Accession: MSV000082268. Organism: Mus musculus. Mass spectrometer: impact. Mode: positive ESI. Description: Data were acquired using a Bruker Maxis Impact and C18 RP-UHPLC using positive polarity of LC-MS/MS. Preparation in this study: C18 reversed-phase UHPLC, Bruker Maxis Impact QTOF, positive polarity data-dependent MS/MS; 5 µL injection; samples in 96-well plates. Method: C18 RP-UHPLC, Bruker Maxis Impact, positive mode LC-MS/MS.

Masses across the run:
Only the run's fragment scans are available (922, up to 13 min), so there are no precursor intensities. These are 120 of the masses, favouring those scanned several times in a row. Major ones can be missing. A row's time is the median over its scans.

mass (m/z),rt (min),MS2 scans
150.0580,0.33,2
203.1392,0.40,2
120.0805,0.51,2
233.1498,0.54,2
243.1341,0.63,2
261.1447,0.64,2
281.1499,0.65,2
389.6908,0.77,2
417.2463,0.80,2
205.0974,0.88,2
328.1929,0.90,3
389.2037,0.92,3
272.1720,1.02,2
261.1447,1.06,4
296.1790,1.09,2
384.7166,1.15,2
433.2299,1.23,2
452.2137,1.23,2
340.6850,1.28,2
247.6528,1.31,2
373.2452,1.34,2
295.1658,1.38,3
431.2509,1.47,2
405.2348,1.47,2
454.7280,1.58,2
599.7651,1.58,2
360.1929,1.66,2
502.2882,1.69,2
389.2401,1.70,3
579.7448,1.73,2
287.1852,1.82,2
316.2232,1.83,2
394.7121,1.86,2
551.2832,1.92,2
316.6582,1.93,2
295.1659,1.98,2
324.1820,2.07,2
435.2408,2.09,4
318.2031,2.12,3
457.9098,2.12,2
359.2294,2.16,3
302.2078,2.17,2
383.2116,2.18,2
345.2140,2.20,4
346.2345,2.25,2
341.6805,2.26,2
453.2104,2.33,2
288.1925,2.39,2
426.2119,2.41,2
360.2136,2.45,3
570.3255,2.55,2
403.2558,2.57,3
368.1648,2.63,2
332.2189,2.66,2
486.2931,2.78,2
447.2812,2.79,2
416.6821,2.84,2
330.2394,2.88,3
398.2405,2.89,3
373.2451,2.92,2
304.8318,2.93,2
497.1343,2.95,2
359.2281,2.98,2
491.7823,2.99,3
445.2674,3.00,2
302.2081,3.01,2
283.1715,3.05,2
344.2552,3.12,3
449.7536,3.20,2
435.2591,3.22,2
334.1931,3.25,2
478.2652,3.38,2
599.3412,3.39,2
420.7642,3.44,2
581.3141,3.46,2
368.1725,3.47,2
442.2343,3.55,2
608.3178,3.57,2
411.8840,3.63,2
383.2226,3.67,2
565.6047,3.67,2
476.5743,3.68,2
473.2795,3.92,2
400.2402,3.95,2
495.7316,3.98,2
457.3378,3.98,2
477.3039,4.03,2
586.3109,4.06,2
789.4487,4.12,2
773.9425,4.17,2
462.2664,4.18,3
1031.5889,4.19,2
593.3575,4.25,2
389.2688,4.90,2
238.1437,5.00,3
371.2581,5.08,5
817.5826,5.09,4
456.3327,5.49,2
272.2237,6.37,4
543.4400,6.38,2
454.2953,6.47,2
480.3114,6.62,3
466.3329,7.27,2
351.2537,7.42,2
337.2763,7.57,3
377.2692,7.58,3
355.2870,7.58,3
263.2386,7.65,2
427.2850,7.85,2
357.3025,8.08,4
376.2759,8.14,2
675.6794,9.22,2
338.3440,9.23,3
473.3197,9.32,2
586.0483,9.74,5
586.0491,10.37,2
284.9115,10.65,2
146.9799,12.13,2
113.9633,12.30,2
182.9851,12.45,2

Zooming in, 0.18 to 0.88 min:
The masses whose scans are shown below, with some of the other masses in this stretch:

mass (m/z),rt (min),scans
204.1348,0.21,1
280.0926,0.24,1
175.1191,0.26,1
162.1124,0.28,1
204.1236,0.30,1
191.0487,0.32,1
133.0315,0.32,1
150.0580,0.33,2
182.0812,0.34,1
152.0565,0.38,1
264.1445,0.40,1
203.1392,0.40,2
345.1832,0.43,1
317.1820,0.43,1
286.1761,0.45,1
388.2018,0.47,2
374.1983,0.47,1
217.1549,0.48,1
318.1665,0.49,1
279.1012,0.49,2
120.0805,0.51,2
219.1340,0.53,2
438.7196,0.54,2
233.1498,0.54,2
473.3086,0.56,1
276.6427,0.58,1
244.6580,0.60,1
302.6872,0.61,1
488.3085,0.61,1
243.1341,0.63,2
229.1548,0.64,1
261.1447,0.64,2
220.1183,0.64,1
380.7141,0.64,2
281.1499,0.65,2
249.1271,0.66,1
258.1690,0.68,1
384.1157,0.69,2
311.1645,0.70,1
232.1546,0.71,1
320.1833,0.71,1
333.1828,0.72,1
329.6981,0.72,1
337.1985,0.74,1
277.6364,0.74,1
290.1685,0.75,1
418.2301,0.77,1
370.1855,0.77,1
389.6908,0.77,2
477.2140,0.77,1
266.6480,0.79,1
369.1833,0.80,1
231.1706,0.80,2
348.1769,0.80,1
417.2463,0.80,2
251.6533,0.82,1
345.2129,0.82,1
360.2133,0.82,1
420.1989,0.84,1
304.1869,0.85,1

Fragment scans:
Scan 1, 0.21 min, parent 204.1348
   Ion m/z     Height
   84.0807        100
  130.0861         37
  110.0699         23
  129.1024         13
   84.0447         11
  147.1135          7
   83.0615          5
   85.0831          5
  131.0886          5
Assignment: Tentatively GK dipeptide, NCCCCC(NC(=O)CN)C(=O)O or a related isomer (C8H17N3O3, [M+H]+). (p = 0.55). Likely class: Carboxylic acids and derivatives.
Fragment ions: 83.0615 = C4H7N2+; 84.0447 = C4H6NO+; 84.0807 = C5H10N+; 110.0699 = C5H8N3+

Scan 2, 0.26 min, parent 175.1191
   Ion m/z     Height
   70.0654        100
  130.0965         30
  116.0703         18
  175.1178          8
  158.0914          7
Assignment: [M+H]+ of C6H14N4O2, probably Arginine, NC(N)=NCCCC(N)C(=O)O. (p = 0.85). Likely class: Carboxylic acids and derivatives.
Fragment ions: 70.0654 = C4H8N+; 116.0703 = C5H10NO2+ (loss of CH5N3); 158.0914 = C6H12N3O2+ (loss of NH3)
Chance of each structure for C6H14N4O2 [M+H]+: Arginine, NC(N)=NCCCC(N)C(=O)O, p=85%; none of these, p=15%

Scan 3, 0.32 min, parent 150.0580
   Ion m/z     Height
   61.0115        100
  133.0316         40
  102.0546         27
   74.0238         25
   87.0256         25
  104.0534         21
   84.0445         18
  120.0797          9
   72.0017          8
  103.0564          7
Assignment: Ion formula C5H12NO2S+; adduct and structure open. (p = 1.00).
Fragment ions: 61.0115 = C2H5S+ (loss of C3H7NO2); 74.0238 = C2H4NO2+ (loss of C3H8S); 84.0445 = C4H6NO+; 87.0256 = C4H7S+ (loss of CH5NO2); 102.0546 = C4H8NO2+ (loss of CH4S); 104.0534 = C4H10NS+ (loss of CH2O2); 133.0316 = C5H9O2S+ (loss of NH3)

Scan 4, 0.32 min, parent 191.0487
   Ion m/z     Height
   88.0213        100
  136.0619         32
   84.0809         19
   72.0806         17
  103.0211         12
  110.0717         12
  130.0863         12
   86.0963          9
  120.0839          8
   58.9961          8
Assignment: C6H11N2O3S+; most likely C6H10N2O3S as [M+H]+. No structure assigned. (p = 0.91). Likely class: Carboxylic acids and derivatives.
Fragment ions: 58.9961 = C2H3S+; 72.0806 = C4H10N+; 84.0809 = C5H10N+; 88.0213 = C3H6NS+; 103.0211 = C4H7OS+ (loss of C2H4N2O2)
Chance of each structure for C6H10N2O3S [M+H]+: 2-[[(4R)-1,3-thiazolidine-4-carbonyl]amino]acetic acid, O=C(O)CNC(=O)C1CSCN1 (in silico), p=12%; none of these, p=88%

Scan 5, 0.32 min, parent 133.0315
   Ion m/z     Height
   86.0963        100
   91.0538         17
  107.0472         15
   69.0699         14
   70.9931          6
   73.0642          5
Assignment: Small ions: 69.0699 C5H9+. Formula: undetermined. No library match.

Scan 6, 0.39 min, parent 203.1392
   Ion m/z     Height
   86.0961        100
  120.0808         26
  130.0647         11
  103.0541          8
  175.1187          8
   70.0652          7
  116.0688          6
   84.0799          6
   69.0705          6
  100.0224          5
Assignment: C9H19N2O3+; most likely C9H18N2O3 as [M+H]+. No structure assigned. (p = 0.84). Likely class: Carboxylic acids and derivatives.
Fragment ions: 69.0705 = C5H9+; 70.0652 = C4H8N+; 84.0799 = C5H10N+; 86.0961 = C5H12N+; 103.0541 = C8H7+; 116.0688 = C5H10NO2+ (loss of C4H9NO)

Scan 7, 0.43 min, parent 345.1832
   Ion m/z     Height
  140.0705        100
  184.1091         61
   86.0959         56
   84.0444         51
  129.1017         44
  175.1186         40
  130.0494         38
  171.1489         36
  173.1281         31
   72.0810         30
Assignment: Small ions: 86.0959 C5H12N+, 72.0810 C4H10N+. Formula candidates: C19H25N2O4+ 0.13. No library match.

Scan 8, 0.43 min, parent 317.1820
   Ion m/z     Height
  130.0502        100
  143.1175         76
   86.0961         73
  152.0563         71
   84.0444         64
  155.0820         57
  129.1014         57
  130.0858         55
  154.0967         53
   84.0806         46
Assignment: C13H25N4O5+; most likely C13H24N4O5 as [M+H]+. No structure assigned. A better scan would help confirm this. (p = 0.81).
Fragment ions: 84.0444 = C4H6NO+; 84.0806 = C5H10N+; 86.0961 = C5H12N+; 130.0502 = C5H8NO3+; 143.1175 = C7H15N2O+; 152.0563 = C4H10NO5+; 154.0967 = C7H12N3O+; 155.0820 = C7H11N2O2+
Chance of each structure for C13H24N4O5 [M+H]+: Gln-Ala-Val, CC(NC(=O)C(N)CCC(N)=O)C(=O)NC(C(=O)O)C(C)C, p=40%; none of these, p=60%

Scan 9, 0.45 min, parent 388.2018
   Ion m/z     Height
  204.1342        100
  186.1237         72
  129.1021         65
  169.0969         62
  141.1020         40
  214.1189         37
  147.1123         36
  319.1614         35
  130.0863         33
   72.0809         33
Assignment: Small ions: 72.0809 C4H10N+. Formula: undetermined. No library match.

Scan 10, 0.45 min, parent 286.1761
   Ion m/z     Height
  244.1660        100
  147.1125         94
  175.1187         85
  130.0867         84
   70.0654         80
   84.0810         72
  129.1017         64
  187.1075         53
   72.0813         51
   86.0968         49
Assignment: C13H24N3O4+; most likely C13H23N3O4 as [M+H]+. No structure assigned. (p = 0.82).
Fragment ions: 70.0654 = C4H8N+; 72.0813 = C4H10N+; 84.0810 = C5H10N+; 86.0968 = C5H12N+; 187.1075 = C8H15N2O3+ (loss of C5H9NO); 244.1660 = C11H22N3O3+ (loss of C2H2O)

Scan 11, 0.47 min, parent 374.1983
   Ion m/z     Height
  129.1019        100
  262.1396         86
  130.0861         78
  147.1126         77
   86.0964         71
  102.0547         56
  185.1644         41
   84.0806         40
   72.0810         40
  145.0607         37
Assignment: Small ions: 102.0547 C4H8NO2+, 86.0964 C5H12N+, 84.0806 C5H10N+, 72.0810 C4H10N+. Formula: undetermined. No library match.

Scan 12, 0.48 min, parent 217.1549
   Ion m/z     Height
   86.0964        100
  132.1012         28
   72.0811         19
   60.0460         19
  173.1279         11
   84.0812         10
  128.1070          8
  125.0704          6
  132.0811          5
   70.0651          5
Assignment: C10H21N2O3+; most likely C10H20N2O3 as [M+H]+. No structure assigned. (p = 0.94).
Fragment ions: 60.0460 = C2H6NO+; 70.0651 = C4H8N+; 72.0811 = C4H10N+; 84.0812 = C5H10N+; 86.0964 = C5H12N+; 128.1070 = C7H14NO+ (loss of C3H7NO2); 132.0811 = C9H10N+; 132.1012 = C6H14NO2+ (loss of C4H7NO); 173.1279 = C8H17N2O2+ (loss of C2H4O)

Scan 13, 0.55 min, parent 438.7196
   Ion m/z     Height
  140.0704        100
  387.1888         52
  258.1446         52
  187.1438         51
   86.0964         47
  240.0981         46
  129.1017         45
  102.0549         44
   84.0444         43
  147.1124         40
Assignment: Small ions: 102.0549 C4H8NO2+, 86.0964 C5H12N+. Formula: undetermined. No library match.

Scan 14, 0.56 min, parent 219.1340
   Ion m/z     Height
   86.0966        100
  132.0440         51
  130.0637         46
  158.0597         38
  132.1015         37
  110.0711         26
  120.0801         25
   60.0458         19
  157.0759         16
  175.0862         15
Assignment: Tentatively Serylleucine, CC(C)CC(NC(=O)C(N)CO)C(=O)O or a related isomer (C9H18N2O4, [M+H]+). (p = 0.50). Likely class: Carboxylic acids and derivatives.
Fragment ions: 60.0458 = C2H6NO+; 86.0966 = C5H12N+; 130.0637 = C9H8N+; 132.1015 = C6H14NO2+ (loss of C3H5NO2)
Chance of each structure for C9H18N2O4 [M+H]+: Serylleucine, CC(C)CC(NC(=O)C(N)CO)C(=O)O, p=19%; Ser-Ile, CCC(C)C(NC(=O)C(N)CO)C(=O)O, p=6%; Leu-Ser, CC(C)CC(N)C(=O)NC(CO)C(=O)O, p=3%; none of these, p=72%

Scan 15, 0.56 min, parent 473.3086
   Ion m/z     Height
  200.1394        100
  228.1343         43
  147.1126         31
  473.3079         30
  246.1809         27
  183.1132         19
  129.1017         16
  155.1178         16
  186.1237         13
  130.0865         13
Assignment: C21H41N6O6+; most likely C21H40N6O6 as [M+H]+. No structure assigned. (p = 0.99). Likely class: Polypeptides.
Fragment ions: 155.1178 = C8H15N2O+; 183.1132 = C9H15N2O2+; 186.1237 = C8H16N3O2+; 200.1394 = C9H18N3O2+; 228.1343 = C10H18N3O3+; 246.1809 = C11H24N3O3+; 473.3079 = C21H41N6O6+ (precursor)
Chance of each structure for C21H40N6O6 [M+H]+: CC(C)CC(NC(=O)C(N)CC(N)=O)C(=O)NC(C(=O)NC(CCCCN)C(=O)O)C(C)C (in silico), p=8%; CCC(C)C(NC(=O)C(N)CC(N)=O)C(=O)NC(C(=O)NC(CCCCN)C(=O)O)C(C)C (in silico), p=6%; none of these, p=86%

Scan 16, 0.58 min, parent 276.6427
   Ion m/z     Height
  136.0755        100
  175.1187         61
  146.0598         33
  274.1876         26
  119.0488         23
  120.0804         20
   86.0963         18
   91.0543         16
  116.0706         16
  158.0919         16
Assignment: Formula: undetermined. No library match.

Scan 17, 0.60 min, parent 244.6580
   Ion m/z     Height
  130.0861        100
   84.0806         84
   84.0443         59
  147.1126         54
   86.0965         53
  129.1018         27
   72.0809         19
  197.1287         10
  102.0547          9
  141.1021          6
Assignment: Formula: undetermined. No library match.

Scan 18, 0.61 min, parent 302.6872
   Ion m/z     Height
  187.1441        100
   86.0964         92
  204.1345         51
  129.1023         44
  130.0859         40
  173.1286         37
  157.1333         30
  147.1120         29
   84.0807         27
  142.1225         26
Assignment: Small ions: 86.0964 C5H12N+, 84.0807 C5H10N+. Formula: undetermined. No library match.

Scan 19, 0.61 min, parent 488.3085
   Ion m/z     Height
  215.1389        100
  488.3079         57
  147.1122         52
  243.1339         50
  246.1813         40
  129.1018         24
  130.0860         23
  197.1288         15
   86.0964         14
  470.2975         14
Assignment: C22H42N5O7+; most likely C22H41N5O7 as [M+H]+. No structure assigned. (p = 0.98). Likely class: Polypeptides.
Fragment ions: 86.0964 = C5H12N+; 197.1288 = C10H17N2O2+; 215.1389 = C10H19N2O3+; 243.1339 = C11H19N2O4+; 246.1813 = C11H24N3O3+; 470.2975 = C22H40N5O6+ (loss of H2O)
Chance of each structure for C22H41N5O7 [M+H]+: CC(C)CC(NC(=O)C(N)CCC(=O)O)C(=O)NC(C(=O)NC(CCCCN)C(=O)O)C(C)C (in silico), p=8%; CCC(C)C(NC(=O)C(N)CCC(=O)O)C(=O)NC(C(=O)NC(CCCCN)C(=O)O)C(C)C (in silico), p=7%; none of these, p=85%

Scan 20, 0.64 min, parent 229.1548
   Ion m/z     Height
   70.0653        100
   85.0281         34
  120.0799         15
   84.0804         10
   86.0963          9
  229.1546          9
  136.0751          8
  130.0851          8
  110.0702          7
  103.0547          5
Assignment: C11H21N2O3+; most likely C11H20N2O3 as [M+H]+. No structure assigned. (p = 0.81). Likely class: Carboxylic acids and derivatives.
Fragment ions: 70.0653 = C4H8N+; 84.0804 = C5H10N+; 85.0281 = C4H5O2+; 86.0963 = C5H12N+; 103.0547 = C8H7+; 229.1546 = C11H21N2O3+ (precursor)

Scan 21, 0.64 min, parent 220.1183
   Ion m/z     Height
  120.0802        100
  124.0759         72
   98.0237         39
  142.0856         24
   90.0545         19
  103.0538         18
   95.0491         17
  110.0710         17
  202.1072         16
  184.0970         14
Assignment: [M+H]+ of C9H17NO5, probably pantothenic acid, CC(C)(CO)C(O)C(=O)NCCC(=O)O. (p = 0.87).
Fragment ions: 90.0545 = C3H8NO2+; 95.0491 = C6H7O+; 98.0237 = C4H4NO2+; 103.0538 = C8H7+; 124.0759 = C7H10NO+; 142.0856 = C7H12NO2+ (loss of C2H6O3); 184.0970 = C9H14NO3+ (loss of 2 H2O); 202.1072 = C9H16NO4+ (loss of H2O)
Chance of each structure for C9H17NO5 [M+H]+: pantothenic acid, CC(C)(CO)C(O)C(=O)NCCC(=O)O, p=87%; none of these, p=13%

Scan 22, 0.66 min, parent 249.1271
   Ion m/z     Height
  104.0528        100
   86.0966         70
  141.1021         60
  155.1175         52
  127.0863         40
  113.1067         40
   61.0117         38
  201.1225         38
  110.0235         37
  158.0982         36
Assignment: Tentative composition C10H21N2O3S+. (p = 0.60). Likely class: Carboxylic acids and derivatives.
Fragment ions: 61.0117 = C2H5S+; 86.0966 = C5H12N+; 104.0528 = C4H10NS+; 110.0235 = C5H4NO2+; 113.1067 = C6H13N2+; 127.0863 = C6H11N2O+; 141.1021 = C7H13N2O+; 155.1175 = C8H15N2O+ (loss of C2H6O2S); 158.0982 = C8H16NS+ (loss of C2H5NO3); 201.1225 = C9H17N2O3+ (loss of CH4S)

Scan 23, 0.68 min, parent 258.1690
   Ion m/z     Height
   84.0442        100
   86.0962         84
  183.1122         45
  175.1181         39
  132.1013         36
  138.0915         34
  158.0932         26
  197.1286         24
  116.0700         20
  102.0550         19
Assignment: Small ions: 116.0700 C5H10NO2+, 102.0550 C4H8NO2+, 86.0962 C5H12N+. Formula: undetermined. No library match.

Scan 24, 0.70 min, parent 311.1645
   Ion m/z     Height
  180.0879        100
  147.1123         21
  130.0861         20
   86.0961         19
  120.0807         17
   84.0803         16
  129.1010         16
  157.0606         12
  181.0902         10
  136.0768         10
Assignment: Small ions: 86.0961 C5H12N+, 84.0803 C5H10N+. Formula: undetermined. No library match.

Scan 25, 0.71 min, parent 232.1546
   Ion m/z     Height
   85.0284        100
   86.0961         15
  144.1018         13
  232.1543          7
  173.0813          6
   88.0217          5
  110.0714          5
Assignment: Lipid CAR 4:0 (C11H21NO4, [M+H]+), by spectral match. The spectrum gives chain length, not branching or attachment site.
Fragment ions: 85.0284 = C4H5O2+; 144.1018 = C7H14NO2+ (loss of C4H8O2); 173.0813 = C8H13O4+ (loss of C3H9N); 232.1543 = C11H22NO4+ (precursor)

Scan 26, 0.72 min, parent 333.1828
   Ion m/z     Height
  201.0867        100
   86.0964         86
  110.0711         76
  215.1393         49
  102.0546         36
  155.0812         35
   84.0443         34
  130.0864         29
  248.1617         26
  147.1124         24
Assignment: Small ions: 102.0546 C4H8NO2+, 86.0964 C5H12N+. Formula candidates: C18H25N2O4+ 0.21. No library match.

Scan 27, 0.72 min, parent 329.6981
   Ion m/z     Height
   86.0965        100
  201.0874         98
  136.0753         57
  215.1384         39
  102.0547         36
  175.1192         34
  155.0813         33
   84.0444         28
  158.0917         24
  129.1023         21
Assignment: Small ions: 102.0547 C4H8NO2+, 86.0965 C5H12N+. Formula: undetermined. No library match.

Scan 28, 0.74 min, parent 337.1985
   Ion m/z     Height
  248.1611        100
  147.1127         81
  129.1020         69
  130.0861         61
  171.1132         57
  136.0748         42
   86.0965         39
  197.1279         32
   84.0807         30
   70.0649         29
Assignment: Small ions: 86.0965 C5H12N+, 84.0807 C5H10N+, 70.0649 C4H8N+. Formula: undetermined. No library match.

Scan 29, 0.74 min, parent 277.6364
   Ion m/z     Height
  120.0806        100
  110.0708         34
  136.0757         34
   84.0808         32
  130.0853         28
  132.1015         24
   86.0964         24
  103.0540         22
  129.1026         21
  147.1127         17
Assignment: Formula: undetermined. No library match.

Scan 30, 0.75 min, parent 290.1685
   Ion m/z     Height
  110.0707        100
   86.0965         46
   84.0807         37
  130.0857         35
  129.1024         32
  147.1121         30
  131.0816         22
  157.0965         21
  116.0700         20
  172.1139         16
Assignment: C12H24N3O5+; most likely C12H23N3O5 as [M+H]+. No structure assigned. A better scan would help confirm this. (p = 0.74).
Fragment ions: 84.0807 = C5H10N+; 86.0965 = C5H12N+; 110.0707 = C5H8N3+; 116.0700 = C5H10NO2+; 131.0816 = C5H11N2O2+; 157.0965 = C7H13N2O2+

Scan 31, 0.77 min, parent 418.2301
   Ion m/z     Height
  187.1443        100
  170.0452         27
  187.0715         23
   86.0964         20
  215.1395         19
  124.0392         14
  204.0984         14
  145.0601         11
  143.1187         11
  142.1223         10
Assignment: C17H32N5O7+; most likely C17H31N5O7 as [M+H]+. No structure assigned. (p = 0.98). Likely class: Polypeptides.
Fragment ions: 86.0964 = C5H12N+; 124.0392 = C6H6NO2+; 142.1223 = C8H16NO+; 143.1187 = C7H15N2O+; 145.0601 = C5H9N2O3+; 187.0715 = C7H11N2O4+; 187.1443 = C9H19N2O2+; 204.0984 = C7H14N3O4+; 215.1395 = C10H19N2O3+
Chance of each structure for C17H31N5O7 [M+H]+: CCC(C)C(NC(=O)C(N)C(C)O)C(=O)NC(CC(N)=O)C(=O)NC(C)C(=O)O (in silico), p=4%; CC(C)CC(NC(=O)C(N)C(C)O)C(=O)NC(CC(N)=O)C(=O)NC(C)C(=O)O (in silico), p=4%; CC(C)CC(N)C(=O)NC(C(=O)NC(CC(N)=O)C(=O)NC(C)C(=O)O)C(C)O (in silico), p=3%; none of these, p=89%

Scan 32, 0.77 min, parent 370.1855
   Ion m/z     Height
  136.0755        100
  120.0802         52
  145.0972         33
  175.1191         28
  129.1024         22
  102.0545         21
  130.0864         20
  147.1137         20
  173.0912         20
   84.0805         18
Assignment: Small ions: 102.0545 C4H8NO2+, 84.0805 C5H10N+. Formula: undetermined. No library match.

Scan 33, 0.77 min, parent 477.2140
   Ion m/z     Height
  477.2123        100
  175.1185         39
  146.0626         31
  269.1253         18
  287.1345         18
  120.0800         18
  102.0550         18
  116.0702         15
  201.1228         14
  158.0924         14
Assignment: Tentative composition C18H33N6O7S+. (p = 0.68).
Fragment ions: 102.0550 = C4H8NO2+; 116.0702 = C5H10NO2+; 146.0626 = C6H12NOS+; 158.0924 = C6H12N3O2+; 201.1228 = C9H17N2O3+; 477.2123 = C18H33N6O7S+ (precursor)
Chance of each structure for C18H32N6O7S [M+H]+: CSCCC(NC(C)=O)C(=O)NC(CCC(=O)O)C(=O)NC(CCCNC(=N)N)C(=O)O (in silico), p=12%; none of these, p=88%

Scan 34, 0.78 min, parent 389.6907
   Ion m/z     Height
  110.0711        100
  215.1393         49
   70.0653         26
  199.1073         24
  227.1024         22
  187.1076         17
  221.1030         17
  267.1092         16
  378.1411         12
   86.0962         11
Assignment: Small ions: 86.0962 C5H12N+, 70.0653 C4H8N+. Formula: undetermined. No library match.

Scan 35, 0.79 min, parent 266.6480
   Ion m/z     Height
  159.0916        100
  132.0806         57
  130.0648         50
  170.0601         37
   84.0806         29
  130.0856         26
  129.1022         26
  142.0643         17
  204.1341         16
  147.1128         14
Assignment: Formula: undetermined. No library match.

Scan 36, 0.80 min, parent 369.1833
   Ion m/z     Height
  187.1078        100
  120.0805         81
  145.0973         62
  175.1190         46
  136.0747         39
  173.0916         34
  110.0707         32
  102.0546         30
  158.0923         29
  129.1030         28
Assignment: Small ions: 102.0546 C4H8NO2+. Formula candidates: C21H25N2O4+ 0.27. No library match.

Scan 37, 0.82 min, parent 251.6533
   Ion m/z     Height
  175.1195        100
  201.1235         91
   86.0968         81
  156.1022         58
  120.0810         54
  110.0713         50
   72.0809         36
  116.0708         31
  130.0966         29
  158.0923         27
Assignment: Formula: undetermined. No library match.

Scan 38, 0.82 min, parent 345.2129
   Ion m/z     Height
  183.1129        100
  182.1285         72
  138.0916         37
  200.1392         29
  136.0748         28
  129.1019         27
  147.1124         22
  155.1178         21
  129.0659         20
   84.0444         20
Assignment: Tentatively Gln-Val-Val, CC(C)C(NC(=O)C(NC(=O)C(N)CCC(N)=O)C(C)C)C(=O)O or a related isomer (C15H28N4O5, [M+H]+). (p = 0.51).
Fragment ions: 84.0444 = C4H6NO+; 129.0659 = C5H9N2O2+; 138.0916 = C8H12NO+; 155.1178 = C8H15N2O+; 182.1285 = C9H16N3O+; 183.1129 = C9H15N2O2+; 200.1392 = C9H18N3O2+
Chance of each structure for C15H28N4O5 [M+H]+: Gln-Val-Val, CC(C)C(NC(=O)C(NC(=O)C(N)CCC(N)=O)C(C)C)C(=O)O, p=39%; none of these, p=61%

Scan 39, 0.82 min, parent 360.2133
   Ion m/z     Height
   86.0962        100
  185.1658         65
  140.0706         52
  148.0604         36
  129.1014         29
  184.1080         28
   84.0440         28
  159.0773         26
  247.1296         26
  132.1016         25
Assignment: Tentative composition C16H30N3O6+. (p = 0.59).
Fragment ions: 84.0440 = C4H6NO+; 86.0962 = C5H12N+; 132.1016 = C6H14NO2+; 140.0706 = C7H10NO2+; 148.0604 = C5H10NO4+; 159.0773 = C6H11N2O3+; 184.1080 = C8H14N3O2+; 185.1658 = C10H21N2O+; 247.1296 = C10H19N2O5+
Chance of each structure for C16H29N3O6 [M+H]+: Leu-Val-Glu, CC(C)CC(N)C(=O)NC(C(=O)NC(CCC(=O)O)C(=O)O)C(C)C, p=23%; Ile-Val-Glu, CCC(C)C(N)C(=O)NC(C(=O)NC(CCC(=O)O)C(=O)O)C(C)C, p=8%; Val-Leu-Glu, CC(C)CC(NC(=O)C(N)C(C)C)C(=O)NC(CCC(=O)O)C(=O)O, p=5%; Glu-Ile-Val, CCC(C)C(NC(=O)C(N)CCC(=O)O)C(=O)NC(C(=O)O)C(C)C, p=4%; Val-Ile-Glu, CCC(C)C(NC(=O)C(N)C(C)C)C(=O)NC(CCC(=O)O)C(=O)O, p=4%; none of these, p=56%

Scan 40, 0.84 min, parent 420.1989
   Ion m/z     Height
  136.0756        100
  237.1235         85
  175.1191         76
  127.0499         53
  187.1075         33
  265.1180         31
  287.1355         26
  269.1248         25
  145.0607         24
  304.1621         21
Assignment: Formula: undetermined. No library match.

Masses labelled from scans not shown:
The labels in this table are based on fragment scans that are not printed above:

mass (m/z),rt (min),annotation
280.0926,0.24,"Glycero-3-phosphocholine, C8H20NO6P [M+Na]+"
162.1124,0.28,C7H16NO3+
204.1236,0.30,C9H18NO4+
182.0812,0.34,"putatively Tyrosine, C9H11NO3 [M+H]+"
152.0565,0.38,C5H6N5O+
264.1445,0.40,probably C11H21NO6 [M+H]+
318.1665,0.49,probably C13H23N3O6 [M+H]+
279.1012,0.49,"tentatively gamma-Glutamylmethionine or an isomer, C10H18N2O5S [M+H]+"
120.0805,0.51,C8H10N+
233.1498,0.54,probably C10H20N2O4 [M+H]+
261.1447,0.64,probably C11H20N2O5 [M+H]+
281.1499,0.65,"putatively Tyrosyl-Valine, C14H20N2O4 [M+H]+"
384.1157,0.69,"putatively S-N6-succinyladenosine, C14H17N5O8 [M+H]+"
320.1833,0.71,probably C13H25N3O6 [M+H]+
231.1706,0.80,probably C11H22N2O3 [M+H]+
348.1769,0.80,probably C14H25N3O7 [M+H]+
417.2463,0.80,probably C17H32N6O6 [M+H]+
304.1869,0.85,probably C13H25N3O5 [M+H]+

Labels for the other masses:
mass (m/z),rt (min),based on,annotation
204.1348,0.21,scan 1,"tentatively GK dipeptide or an isomer, C8H17N3O3 [M+H]+"
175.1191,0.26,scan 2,"likely Arginine, C6H14N4O2 [M+H]+"
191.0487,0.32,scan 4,probably C6H10N2O3S [M+H]+
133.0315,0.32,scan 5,unknown
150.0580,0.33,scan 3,C5H12NO2S+
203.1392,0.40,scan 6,probably C9H18N2O3 [M+H]+
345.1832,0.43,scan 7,unknown
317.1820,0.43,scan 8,probably C13H24N4O5 [M+H]+
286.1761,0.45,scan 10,probably C13H23N3O4 [M+H]+
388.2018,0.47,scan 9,unknown
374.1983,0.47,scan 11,unknown
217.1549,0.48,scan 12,probably C10H20N2O3 [M+H]+
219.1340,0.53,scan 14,"tentatively Serylleucine or an isomer, C9H18N2O4 [M+H]+"
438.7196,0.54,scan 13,unknown
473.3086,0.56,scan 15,probably C21H40N6O6 [M+H]+
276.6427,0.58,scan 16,unknown
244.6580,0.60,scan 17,unknown
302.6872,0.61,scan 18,unknown
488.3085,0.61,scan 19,probably C22H41N5O7 [M+H]+
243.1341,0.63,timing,probably [M+H-H2O]+ of the molecule that gives 261.1447 (C11H20N2O5)
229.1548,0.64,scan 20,probably C11H20N2O3 [M+H]+
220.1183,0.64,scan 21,"likely pantothenic acid, C9H17NO5 [M+H]+"
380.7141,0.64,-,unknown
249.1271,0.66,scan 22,tentatively C10H21N2O3S+
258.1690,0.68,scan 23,unknown
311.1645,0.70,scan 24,unknown
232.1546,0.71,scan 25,"putatively CAR 4:0, C11H21NO4 [M+H]+"
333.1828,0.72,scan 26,unknown
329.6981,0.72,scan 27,unknown
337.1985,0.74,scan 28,unknown
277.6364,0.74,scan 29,unknown
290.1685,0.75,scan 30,probably C12H23N3O5 [M+H]+
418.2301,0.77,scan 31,probably C17H31N5O7 [M+H]+
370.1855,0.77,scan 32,unknown
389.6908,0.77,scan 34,unknown
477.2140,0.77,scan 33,tentatively C18H33N6O7S+
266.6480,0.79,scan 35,unknown
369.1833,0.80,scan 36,unknown
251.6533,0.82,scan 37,unknown
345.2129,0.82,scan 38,"tentatively Gln-Val-Val or an isomer, C15H28N4O5 [M+H]+"
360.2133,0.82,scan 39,tentatively C16H30N3O6+
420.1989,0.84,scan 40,unknown

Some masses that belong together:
- At 0.64 min, 2 masses probably come from one molecule, C11H20N2O5: 261.1447 [M+H]+ and 243.1341 [M+H-H2O]+.